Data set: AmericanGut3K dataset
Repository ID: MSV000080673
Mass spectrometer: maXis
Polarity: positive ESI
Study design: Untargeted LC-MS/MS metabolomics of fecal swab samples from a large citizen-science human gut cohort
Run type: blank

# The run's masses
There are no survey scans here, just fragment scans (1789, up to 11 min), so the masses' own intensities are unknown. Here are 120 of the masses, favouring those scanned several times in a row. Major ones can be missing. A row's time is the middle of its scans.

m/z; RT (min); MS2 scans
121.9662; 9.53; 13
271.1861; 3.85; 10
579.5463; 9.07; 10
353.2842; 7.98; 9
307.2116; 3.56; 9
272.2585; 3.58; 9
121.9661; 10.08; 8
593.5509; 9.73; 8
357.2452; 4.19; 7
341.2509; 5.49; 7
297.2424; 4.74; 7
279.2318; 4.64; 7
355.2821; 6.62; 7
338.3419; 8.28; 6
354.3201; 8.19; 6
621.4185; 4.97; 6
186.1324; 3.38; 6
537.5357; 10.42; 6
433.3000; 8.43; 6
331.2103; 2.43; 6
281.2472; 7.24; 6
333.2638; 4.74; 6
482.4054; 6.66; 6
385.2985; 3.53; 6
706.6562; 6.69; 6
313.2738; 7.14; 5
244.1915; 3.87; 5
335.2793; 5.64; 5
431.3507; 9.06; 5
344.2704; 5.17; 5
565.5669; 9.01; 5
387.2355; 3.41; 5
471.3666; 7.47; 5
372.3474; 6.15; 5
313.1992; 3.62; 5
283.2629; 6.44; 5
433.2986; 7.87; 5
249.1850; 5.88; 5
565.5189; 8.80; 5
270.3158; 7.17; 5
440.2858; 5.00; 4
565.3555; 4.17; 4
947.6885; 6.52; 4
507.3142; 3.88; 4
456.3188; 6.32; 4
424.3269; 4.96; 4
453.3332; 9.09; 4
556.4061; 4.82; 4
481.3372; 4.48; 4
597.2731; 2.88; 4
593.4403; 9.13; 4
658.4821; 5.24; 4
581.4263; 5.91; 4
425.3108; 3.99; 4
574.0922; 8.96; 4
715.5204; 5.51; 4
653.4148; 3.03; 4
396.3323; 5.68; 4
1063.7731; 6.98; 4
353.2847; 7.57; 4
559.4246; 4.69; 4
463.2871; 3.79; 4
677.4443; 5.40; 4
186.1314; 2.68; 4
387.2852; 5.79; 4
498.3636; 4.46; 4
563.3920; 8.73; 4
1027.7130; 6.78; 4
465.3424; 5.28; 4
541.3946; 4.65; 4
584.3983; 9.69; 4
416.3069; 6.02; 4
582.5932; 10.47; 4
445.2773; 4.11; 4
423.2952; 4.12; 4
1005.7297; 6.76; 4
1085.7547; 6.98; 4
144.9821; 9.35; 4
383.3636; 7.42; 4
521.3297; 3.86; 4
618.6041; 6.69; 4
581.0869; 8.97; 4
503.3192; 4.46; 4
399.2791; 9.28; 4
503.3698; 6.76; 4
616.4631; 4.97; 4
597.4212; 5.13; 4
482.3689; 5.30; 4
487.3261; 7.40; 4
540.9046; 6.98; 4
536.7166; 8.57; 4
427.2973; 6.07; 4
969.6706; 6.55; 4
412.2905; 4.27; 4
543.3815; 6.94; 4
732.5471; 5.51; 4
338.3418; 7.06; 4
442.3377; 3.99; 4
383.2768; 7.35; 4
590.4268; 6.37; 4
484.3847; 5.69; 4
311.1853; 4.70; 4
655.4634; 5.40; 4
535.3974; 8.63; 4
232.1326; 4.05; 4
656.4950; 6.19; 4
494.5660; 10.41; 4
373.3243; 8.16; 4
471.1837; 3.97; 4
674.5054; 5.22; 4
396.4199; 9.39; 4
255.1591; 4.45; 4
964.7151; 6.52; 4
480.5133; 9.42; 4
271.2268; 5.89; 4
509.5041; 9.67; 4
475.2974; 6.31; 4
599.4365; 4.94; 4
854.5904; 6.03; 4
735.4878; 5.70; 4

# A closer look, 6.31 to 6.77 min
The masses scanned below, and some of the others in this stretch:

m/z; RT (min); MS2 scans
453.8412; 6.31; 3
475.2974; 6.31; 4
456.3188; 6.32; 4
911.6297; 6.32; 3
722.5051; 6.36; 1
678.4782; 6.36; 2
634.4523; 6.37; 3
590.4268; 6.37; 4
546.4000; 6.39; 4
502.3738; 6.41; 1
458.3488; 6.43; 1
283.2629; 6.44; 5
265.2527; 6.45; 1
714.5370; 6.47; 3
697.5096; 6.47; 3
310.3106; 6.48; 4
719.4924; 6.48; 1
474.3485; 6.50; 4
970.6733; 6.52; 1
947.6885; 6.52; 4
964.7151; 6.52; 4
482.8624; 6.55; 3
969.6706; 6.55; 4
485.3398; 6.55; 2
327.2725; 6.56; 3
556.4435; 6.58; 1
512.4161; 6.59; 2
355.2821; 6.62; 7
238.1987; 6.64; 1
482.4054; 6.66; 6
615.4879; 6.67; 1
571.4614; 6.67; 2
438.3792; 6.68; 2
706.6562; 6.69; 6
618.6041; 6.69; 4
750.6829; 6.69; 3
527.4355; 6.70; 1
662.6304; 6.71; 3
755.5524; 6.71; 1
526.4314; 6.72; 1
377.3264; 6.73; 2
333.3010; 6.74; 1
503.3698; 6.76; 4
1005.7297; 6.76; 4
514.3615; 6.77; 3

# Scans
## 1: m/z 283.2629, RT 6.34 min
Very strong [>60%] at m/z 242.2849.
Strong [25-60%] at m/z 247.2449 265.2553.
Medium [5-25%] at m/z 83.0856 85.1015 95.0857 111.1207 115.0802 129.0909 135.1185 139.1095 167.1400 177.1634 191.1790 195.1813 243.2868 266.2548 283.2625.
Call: Ion formula C18H35O2+; adduct and structure open. A better scan would help confirm this. Some main peaks are unassigned, so the spectrum may be mixed.

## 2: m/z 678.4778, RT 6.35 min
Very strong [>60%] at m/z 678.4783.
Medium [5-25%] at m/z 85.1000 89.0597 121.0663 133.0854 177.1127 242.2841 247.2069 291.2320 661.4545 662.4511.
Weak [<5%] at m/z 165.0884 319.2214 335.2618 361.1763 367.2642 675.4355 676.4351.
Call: Ion formula C35H68NO11+; adduct and structure open. (p = 0.98).
Fragment ions:
  85.1000 C6H13+
  89.0597 C4H9O2+
  133.0854 C6H13O3+
  177.1127 C8H17O4+
  242.2841 C16H36N+
  291.2320 C19H31O2+
  335.2618 C24H33N+•
  367.2642 C25H35O2+
  661.4545 C35H65O11+ (NH3 lost)
  678.4783 C35H68NO11+ precursor

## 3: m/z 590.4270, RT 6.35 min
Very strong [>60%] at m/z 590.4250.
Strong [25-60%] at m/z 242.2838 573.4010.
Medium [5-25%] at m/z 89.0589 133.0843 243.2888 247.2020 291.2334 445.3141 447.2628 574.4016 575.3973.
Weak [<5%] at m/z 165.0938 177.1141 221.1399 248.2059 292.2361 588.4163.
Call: Ion formula probably C31H60NO9+. A better scan would help confirm this.

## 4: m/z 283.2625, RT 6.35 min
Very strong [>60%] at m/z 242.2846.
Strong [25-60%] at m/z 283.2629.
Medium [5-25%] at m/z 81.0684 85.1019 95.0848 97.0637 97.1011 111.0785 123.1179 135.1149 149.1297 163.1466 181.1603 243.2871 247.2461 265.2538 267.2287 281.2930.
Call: Ion formula C18H35O2+; adduct and structure open. A better scan would help confirm this. Some main peaks are unassigned, so the spectrum may be mixed.

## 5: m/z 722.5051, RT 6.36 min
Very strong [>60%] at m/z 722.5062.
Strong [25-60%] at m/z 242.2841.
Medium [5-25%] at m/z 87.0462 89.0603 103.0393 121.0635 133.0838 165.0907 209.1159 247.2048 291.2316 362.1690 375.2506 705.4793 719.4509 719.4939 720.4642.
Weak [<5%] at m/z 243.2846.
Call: Ion formula probably C37H72NO12+. (p = 0.63).
Fragment ions:
  89.0603 C4H9O2+
  103.0393 C4H7O3+
  165.0907 C10H13O2+
  209.1159 C12H17O3+
  242.2841 C16H36N+
  247.2048 C17H27O+
  291.2316 C19H31O2+
  375.2506 C23H35O4+
  705.4793 C37H69O12+ (NH3 lost)
  722.5062 C37H72NO12+ precursor

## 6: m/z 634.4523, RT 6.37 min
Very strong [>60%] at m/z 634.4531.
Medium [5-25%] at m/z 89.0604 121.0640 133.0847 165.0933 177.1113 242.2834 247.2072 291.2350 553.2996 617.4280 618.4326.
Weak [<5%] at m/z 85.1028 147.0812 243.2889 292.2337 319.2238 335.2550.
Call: Ion formula C33H64NO10+; adduct and structure open. (p = 1.00).
Fragment ions:
  89.0604 C4H9O2+
  121.0640 C8H9O+
  133.0847 C6H13O3+
  147.0812 C10H11O+
  177.1113 C8H17O4+
  242.2834 C16H36N+
  617.4280 C33H61O10+ (NH3 lost)
  634.4531 C33H64NO10+ precursor

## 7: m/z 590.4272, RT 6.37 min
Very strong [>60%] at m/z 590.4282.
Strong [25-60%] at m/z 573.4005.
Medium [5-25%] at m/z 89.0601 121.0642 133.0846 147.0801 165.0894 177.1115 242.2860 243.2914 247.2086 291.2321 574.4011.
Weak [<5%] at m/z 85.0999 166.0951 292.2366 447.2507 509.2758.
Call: [M+NH4]+ of C31H56O9; a weak lead is CCCCCCCCCc1ccc(OCCOCCOCCOCCOCCOCCOCCOCCO)cc1 or something close to it. A better scan would help confirm this. (p = 0.50).
Fragment ions:
  121.0642 C8H9O+
  147.0801 C10H11O+
  291.2321 C19H31O2+
  573.4005 C31H57O9+ (NH3 lost)
  590.4282 C31H60NO9+ precursor
Chance of each structure for C31H56O9 [M+NH4]+:
  CCCCCCCCCc1ccc(OCCOCCOCCOCCOCCOCCOCCOCCO)cc1: 0.38
  CCCCCCC(C)(C)c1ccc(OCCOCCOCCOCCOCCOCCOCCOCCO)cc1: 0.08
  CCCCCCCCCc1ccccc1OCCOCCOCCOCCOCCOCCOCCOCCO: 0.06
  CCC(C)CCC(CC)c1ccc(OCCOCCOCCOCCOCCOCCOCCOCCO)cc1: 0.03
  something else: 0.45

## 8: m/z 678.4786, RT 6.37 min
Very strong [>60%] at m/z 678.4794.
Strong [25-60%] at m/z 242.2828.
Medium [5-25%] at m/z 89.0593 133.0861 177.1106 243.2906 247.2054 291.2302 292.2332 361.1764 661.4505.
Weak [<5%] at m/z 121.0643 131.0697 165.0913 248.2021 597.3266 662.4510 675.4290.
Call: Ion formula probably C35H68NO11+. (p = 0.75).
Fragment ions:
  89.0593 C4H9O2+
  121.0643 C8H9O+
  131.0697 C6H11O3+
  133.0861 C6H13O3+
  165.0913 C10H13O2+
  177.1106 C8H17O4+
  242.2828 C16H36N+
  247.2054 C17H27O+
  291.2302 C19H31O2+
  661.4505 C35H65O11+ (NH3 lost)
  678.4794 C35H68NO11+ precursor

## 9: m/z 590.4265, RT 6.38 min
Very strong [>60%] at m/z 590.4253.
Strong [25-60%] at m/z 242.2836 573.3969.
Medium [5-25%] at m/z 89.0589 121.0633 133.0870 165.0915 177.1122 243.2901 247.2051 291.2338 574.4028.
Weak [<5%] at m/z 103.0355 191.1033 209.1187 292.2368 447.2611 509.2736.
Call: Ion formula probably C31H60NO9+. (p = 0.79).
Fragment ions:
  165.0915 C10H13O2+
  209.1187 C15H15N+•
  242.2836 C16H36N+
  247.2051 C17H27O+
  573.3969 C31H57O9+ (NH3 lost)
  590.4253 C31H60NO9+ precursor

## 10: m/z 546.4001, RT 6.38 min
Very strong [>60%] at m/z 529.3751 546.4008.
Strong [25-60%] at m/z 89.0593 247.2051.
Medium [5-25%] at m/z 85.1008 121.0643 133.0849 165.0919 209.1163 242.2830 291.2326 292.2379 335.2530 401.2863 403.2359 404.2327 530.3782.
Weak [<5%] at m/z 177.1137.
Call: Ion formula probably C29H56NO8+. (p = 0.89).
Fragment ions:
  85.1008 C6H13+
  121.0643 C8H9O+
  209.1163 C12H17O3+
  242.2830 C16H36N+
  247.2051 C17H27O+
  291.2326 C19H31O2+
  401.2863 C22H41O6+ (C7H15NO2 lost)
  529.3751 C29H53O8+ (NH3 lost)
  546.4008 C29H56NO8+ precursor

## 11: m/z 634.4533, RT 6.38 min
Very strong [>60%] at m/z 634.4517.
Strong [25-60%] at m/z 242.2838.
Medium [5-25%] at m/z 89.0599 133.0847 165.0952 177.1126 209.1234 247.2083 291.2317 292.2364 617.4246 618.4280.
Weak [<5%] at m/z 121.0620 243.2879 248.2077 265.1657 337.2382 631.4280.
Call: Ion formula C33H64NO10+; adduct and structure open. (p = 1.00).
Fragment ions:
  89.0599 C4H9O2+
  133.0847 C6H13O3+
  177.1126 C8H17O4+
  242.2838 C16H36N+
  265.1657 C12H25O6+
  291.2317 C19H31O2+
  337.2382 C20H33O4+
  617.4246 C33H61O10+ (NH3 lost)
  634.4517 C33H64NO10+ precursor

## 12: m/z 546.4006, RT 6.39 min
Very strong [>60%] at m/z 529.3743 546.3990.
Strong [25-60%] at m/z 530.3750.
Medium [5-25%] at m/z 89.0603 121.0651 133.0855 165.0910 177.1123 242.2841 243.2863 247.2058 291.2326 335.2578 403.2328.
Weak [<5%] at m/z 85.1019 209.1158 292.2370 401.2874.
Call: Ion formula C29H56NO8+; adduct and structure open. (p = 0.99).
Fragment ions:
  85.1019 C6H13+
  121.0651 C8H9O+
  165.0910 C10H13O2+
  209.1158 C12H17O3+
  242.2841 C16H36N+
  247.2058 C17H27O+
  291.2326 C19H31O2+
  401.2874 C22H41O6+ (C7H15NO2 lost)
  403.2328 C20H35O8+ (C9H21N lost)
  529.3743 C29H53O8+ (NH3 lost)
  546.3990 C29H56NO8+ precursor

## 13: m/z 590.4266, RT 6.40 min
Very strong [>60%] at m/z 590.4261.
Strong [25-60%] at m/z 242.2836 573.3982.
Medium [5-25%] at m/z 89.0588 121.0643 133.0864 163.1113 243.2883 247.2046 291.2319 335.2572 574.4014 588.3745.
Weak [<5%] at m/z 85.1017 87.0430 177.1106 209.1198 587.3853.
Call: Ion formula probably C31H60NO9+. (p = 0.86).
Fragment ions:
  85.1017 C6H13+
  87.0430 C4H7O2+
  121.0643 C8H9O+
  163.1113 C11H15O+
  209.1198 C15H15N+•
  242.2836 C16H36N+
  247.2046 C17H27O+
  291.2319 C19H31O2+
  573.3982 C31H57O9+ (NH3 lost)
  590.4261 C31H60NO9+ precursor

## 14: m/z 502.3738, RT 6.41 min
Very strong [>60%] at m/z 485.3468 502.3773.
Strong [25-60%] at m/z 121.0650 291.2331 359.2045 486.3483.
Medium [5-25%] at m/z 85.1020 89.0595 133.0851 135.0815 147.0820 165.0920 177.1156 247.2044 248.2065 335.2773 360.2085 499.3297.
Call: Mass differences fit NH3 to 485.3468. Fragments with one fitting formula: 121.0650 C8H9O+, 89.0595 C4H9O2+, 85.1020 C6H13+. Often a marker: 89.0595 (polyethylene glycol unit); isomers are possible. Formula: undetermined. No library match.

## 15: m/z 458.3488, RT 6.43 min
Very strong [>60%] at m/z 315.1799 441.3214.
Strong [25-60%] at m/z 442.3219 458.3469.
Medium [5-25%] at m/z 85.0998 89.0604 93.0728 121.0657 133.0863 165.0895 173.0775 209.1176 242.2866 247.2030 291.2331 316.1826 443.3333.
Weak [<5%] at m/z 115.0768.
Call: Ion formula probably C25H48NO6+. A better scan would help confirm this. (p = 0.80).
Fragment ions:
  209.1176 C12H17O3+
  315.1799 C16H27O6+ (C9H21N lost)
  441.3214 C25H45O6+ (NH3 lost)
  458.3469 C25H48NO6+ precursor

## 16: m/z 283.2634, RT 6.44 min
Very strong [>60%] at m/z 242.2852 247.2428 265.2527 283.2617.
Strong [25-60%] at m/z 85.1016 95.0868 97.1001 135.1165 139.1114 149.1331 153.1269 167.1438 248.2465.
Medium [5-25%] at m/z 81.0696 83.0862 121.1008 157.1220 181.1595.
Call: Ion formula C18H35O2+; adduct and structure open. (p = 1.00).
Fragment ions:
  81.0696 C6H9+
  83.0862 C6H11+
  85.1016 C6H13+ (C12H22O2 lost)
  97.1001 C7H13+ (C11H22O2 lost)
  121.1008 C9H13+
  135.1165 C10H15+
  139.1114 C9H15O+ (C9H20O lost)
  149.1331 C11H17+
  153.1269 C10H17O+ (C8H18O lost)
  157.1220 C9H17O2+ (C9H18 lost)
  181.1595 C12H21O+ (C6H14O lost)
  247.2428 C18H31+ (2 H2O lost)
  265.2527 C18H33O+ (H2O lost)
  283.2617 C18H35O2+ precursor

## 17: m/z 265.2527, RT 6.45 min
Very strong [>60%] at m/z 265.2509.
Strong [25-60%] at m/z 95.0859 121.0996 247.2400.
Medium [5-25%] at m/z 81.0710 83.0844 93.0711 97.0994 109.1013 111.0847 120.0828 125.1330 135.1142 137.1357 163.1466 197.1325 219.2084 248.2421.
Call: Ion formula C18H33O+; adduct and structure open. A better scan would help confirm this.

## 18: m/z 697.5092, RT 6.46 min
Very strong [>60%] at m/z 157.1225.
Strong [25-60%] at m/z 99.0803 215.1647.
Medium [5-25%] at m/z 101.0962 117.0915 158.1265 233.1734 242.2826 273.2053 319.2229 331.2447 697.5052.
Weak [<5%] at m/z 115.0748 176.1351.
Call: Ion formula probably C36H73O12+. (p = 0.71).
Fragment ions:
  99.0803 C6H11O+
  101.0962 C6H13O+
  115.0748 C6H11O2+
  117.0915 C6H13O2+
  157.1225 C9H17O2+
  215.1647 C12H23O3+
  233.1734 C12H25O4+
  273.2053 C15H29O4+
  697.5052 C36H73O12+ precursor
Chance of each structure:
  C=CCOCC(C)OCC(C)OCC(C)OCC(C)OCC(C)OCC(C)OCC(C)OCC(C)OCC(C)OCC(C)OCC(C)O as [M+H]+ (in silico): 0.13
  PPG (12), CC(O)COC(C)COC(C)COC(C)COC(C)COC(C)COC(C)COC(C)COC(C)COC(C)COC(C)COC(C)CO as [M+H-H2O]+: 0.03
  C=CCOC(C)COC(C)COC(C)COC(C)COC(C)COC(C)COC(C)COC(C)COC(C)COC(C)COC(C)CO as [M+H]+ (in silico): 0.03
  something else: 0.81

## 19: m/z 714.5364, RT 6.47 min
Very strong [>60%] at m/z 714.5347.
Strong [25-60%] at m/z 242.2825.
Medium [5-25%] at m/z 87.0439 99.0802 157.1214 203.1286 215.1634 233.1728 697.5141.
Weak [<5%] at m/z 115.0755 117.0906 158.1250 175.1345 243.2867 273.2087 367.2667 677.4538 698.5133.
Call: Fragments with one fitting formula: 115.0755 C6H11O2+, 87.0439 C4H7O2+. Candidate ion formulas, none certain: C36H76NO12+, score 0.09. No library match.

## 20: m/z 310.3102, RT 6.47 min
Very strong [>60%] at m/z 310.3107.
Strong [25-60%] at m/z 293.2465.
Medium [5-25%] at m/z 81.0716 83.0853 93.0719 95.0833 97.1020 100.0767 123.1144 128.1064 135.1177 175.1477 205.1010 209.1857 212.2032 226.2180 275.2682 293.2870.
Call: Ion formula probably C20H40NO+.

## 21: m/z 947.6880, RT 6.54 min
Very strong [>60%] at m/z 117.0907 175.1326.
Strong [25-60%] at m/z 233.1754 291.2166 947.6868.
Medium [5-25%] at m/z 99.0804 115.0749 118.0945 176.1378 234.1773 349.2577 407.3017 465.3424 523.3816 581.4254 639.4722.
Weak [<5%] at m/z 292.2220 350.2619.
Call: [M+H]+ of C48H98O17, probably CC(O)COC(C)COC(C)COC(C)COC(C)COC(C)COC(C)COC(C)COC(C)COC(C)COC(C)COC(C)COC(C)COC(C)COC(C)COC(C)CO. (p = 0.73).
Fragment ions:
  99.0804 C6H11O+
  115.0749 C6H11O2+
  117.0907 C6H13O2+
  175.1326 C9H19O3+
  233.1754 C12H25O4+
  291.2166 C15H31O5+
  349.2577 C18H37O6+
  407.3017 C21H43O7+
  465.3424 C24H49O8+
  523.3816 C27H55O9+
  581.4254 C30H61O10+
  947.6868 C48H99O17+ precursor
Chance of each structure for C48H98O17 [M+H]+:
  CC(O)COC(C)COC(C)COC(C)COC(C)COC(C)COC(C)COC(C)COC(C)COC(C)COC(C)COC(C)COC(C)COC(C)COC(C)COC(C)CO: 0.73
  something else: 0.27

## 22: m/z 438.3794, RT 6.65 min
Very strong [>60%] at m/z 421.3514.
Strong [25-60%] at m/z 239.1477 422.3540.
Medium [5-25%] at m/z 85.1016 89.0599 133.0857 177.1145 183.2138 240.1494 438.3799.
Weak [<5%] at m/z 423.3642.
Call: C23H52NO6+; most likely C23H48O6 as [M+NH4]+. No structure assigned. (p = 0.96).
Fragment ions:
  85.1016 C6H13+
  239.1477 C10H23O6+ (C13H29N lost)
  421.3514 C23H49O6+ (NH3 lost)
  438.3799 C23H52NO6+ precursor
Chance of each structure for C23H48O6 [M+NH4]+:
  2-[2-[2-[2-(2-tridecoxyethoxy)ethoxy]ethoxy]ethoxy]ethanol, CCCCCCCCCCCCCOCCOCCOCCOCCOCCO: 0.37
  CCCCCCCCCCC(C)COCCOCCOCCOCCOCCO (in silico): 0.03
  something else: 0.60

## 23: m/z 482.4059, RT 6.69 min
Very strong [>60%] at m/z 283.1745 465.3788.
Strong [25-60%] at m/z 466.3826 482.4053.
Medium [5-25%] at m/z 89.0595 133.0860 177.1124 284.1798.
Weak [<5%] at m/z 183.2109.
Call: C25H56NO7+; most likely C25H52O7 as [M+NH4]+. No structure assigned. (p = 0.90).
Fragment ions:
  183.2109 C13H27+
  283.1745 C12H27O7+ (C13H29N lost)
  465.3788 C25H53O7+ (NH3 lost)
  482.4053 C25H56NO7+ precursor
Chance of each structure for C25H52O7 [M+NH4]+:
  CCCCCCCCCCCCCOCCOCCOCCOCCOCCOCCO: 0.33
  CC(C)CCCCCCCCCCOCCOCCOCCOCCOCCOCCO: 0.15
  something else: 0.52

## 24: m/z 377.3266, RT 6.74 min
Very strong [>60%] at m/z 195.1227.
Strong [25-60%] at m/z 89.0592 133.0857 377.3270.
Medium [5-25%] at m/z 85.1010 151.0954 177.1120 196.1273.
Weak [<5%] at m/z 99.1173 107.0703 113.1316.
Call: C21H45O5+; most likely C21H44O5 as [M+H]+. No structure assigned. (p = 0.99). Likely class: Organooxygen compounds.
Fragment ions:
  85.1010 C6H13+
  99.1173 C7H15+
  107.0703 C4H11O3+
  113.1316 C8H17+
  151.0954 C6H15O4+
  195.1227 C8H19O5+ (C13H26 lost)
  377.3270 C21H45O5+ precursor
Chance of each structure for C21H44O5 [M+H]+:
  2-[2-[2-(2-tridecoxyethoxy)ethoxy]ethoxy]ethanol, CCCCCCCCCCCCCOCCOCCOCCOCCO: 0.43
  2-[2-[2-[2-(11-methyldodecoxy)ethoxy]ethoxy]ethoxy]ethanol, CC(C)CCCCCCCCCCOCCOCCOCCOCCO: 0.05
  something else: 0.52

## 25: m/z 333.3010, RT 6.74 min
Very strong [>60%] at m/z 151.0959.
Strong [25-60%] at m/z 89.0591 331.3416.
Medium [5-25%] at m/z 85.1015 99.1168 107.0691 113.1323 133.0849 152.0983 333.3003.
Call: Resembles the [M+H]+ spectrum of Triethylene Glycol Monododecyl Ether (CCCCCCCCCCCCOCCOCCOCCO, m/z 319.2843); the precursor differs by +CH2. Formula C19H40O4, [M+H]+. Probably one more CH2 (methylated form or homolog); the site is not known. The scaffold is a hypothesis.
Fragment ions:
  85.1015 C6H13+
  99.1168 C7H15+
  107.0691 C4H11O3+
  113.1323 C8H17+
  151.0959 C6H15O4+ (C13H26 lost)
  333.3003 C19H41O4+ precursor

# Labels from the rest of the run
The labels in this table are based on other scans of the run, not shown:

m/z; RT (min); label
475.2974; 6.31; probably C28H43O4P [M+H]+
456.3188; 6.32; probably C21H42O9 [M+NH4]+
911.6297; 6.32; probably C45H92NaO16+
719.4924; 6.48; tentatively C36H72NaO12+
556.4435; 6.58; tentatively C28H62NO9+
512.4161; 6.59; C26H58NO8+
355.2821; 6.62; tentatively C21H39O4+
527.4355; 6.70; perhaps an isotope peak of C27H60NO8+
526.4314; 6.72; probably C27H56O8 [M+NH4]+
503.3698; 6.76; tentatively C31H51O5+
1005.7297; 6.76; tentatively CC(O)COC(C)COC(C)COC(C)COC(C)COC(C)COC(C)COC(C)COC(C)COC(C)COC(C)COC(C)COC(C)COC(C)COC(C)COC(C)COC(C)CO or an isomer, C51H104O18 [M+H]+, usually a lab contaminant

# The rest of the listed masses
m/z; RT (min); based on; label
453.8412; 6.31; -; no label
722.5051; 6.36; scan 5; tentatively C37H72NO12+, in a PEG-type series, so probably a contaminant
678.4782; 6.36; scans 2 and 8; C35H68NO11+, in a PEG-type series, so probably a contaminant
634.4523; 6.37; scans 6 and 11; C33H64NO10+, in a PEG-type series, so probably a contaminant
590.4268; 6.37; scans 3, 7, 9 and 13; tentatively CCCCCCCCCc1ccc(OCCOCCOCCOCCOCCOCCOCCOCCO)cc1 or an isomer, C31H56O9 [M+NH4]+, usually a lab contaminant
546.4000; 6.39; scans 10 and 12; tentatively C29H56NO8+, in a PEG-type series, so probably a contaminant
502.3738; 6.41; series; probably a PEG-type polymer or detergent, in a series with steps of C2H4O
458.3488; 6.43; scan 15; tentatively C25H48NO6+, in a PEG-type series, so probably a contaminant
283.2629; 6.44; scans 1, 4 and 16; probably C18H35O2+ (the spectrum may be mixed)
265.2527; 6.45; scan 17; probably C18H33O+
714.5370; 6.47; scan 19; no label
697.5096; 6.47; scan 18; tentatively C36H73O12+
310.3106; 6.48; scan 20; tentatively C20H40NO+
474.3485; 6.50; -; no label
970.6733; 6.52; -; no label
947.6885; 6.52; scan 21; likely CC(O)COC(C)COC(C)COC(C)COC(C)COC(C)COC(C)COC(C)COC(C)COC(C)COC(C)COC(C)COC(C)COC(C)COC(C)COC(C)CO, C48H98O17 [M+H]+, usually a lab contaminant
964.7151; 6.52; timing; probably [M+NH4]+ of the molecule that gives 947.6885 (C48H98O17), usually a lab contaminant
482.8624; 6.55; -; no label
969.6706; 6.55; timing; probably [M+Na]+ of the molecule that gives 947.6885 (C48H98O17), usually a lab contaminant
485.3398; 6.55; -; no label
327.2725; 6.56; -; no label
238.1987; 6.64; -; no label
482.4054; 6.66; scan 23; probably C25H52O7 [M+NH4]+
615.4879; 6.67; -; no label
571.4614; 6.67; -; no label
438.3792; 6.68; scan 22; probably C23H48O6 [M+NH4]+
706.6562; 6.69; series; probably a PEG-type polymer or detergent, in a series with steps of C2H4O
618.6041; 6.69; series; probably a PEG-type polymer or detergent, in a series with steps of C2H4O
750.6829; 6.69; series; probably a PEG-type polymer or detergent, in a series with steps of C2H4O
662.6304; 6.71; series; probably a PEG-type polymer or detergent, in a series with steps of C2H4O
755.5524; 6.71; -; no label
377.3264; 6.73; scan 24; probably C21H44O5 [M+H]+
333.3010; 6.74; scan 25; probably C19H40O4 [M+H]+
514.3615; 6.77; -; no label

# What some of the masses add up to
- At 6.52 min, 3 masses probably come from one molecule, likely CC(O)COC(C)COC(C)COC(C)COC(C)COC(C)COC(C)COC(C)COC(C)COC(C)COC(C)COC(C)COC(C)COC(C)COC(C)COC(C)CO (C48H98O17), usually a lab contaminant: 947.6885 [M+H]+, 969.6706 [M+Na]+ and 964.7151 [M+NH4]+.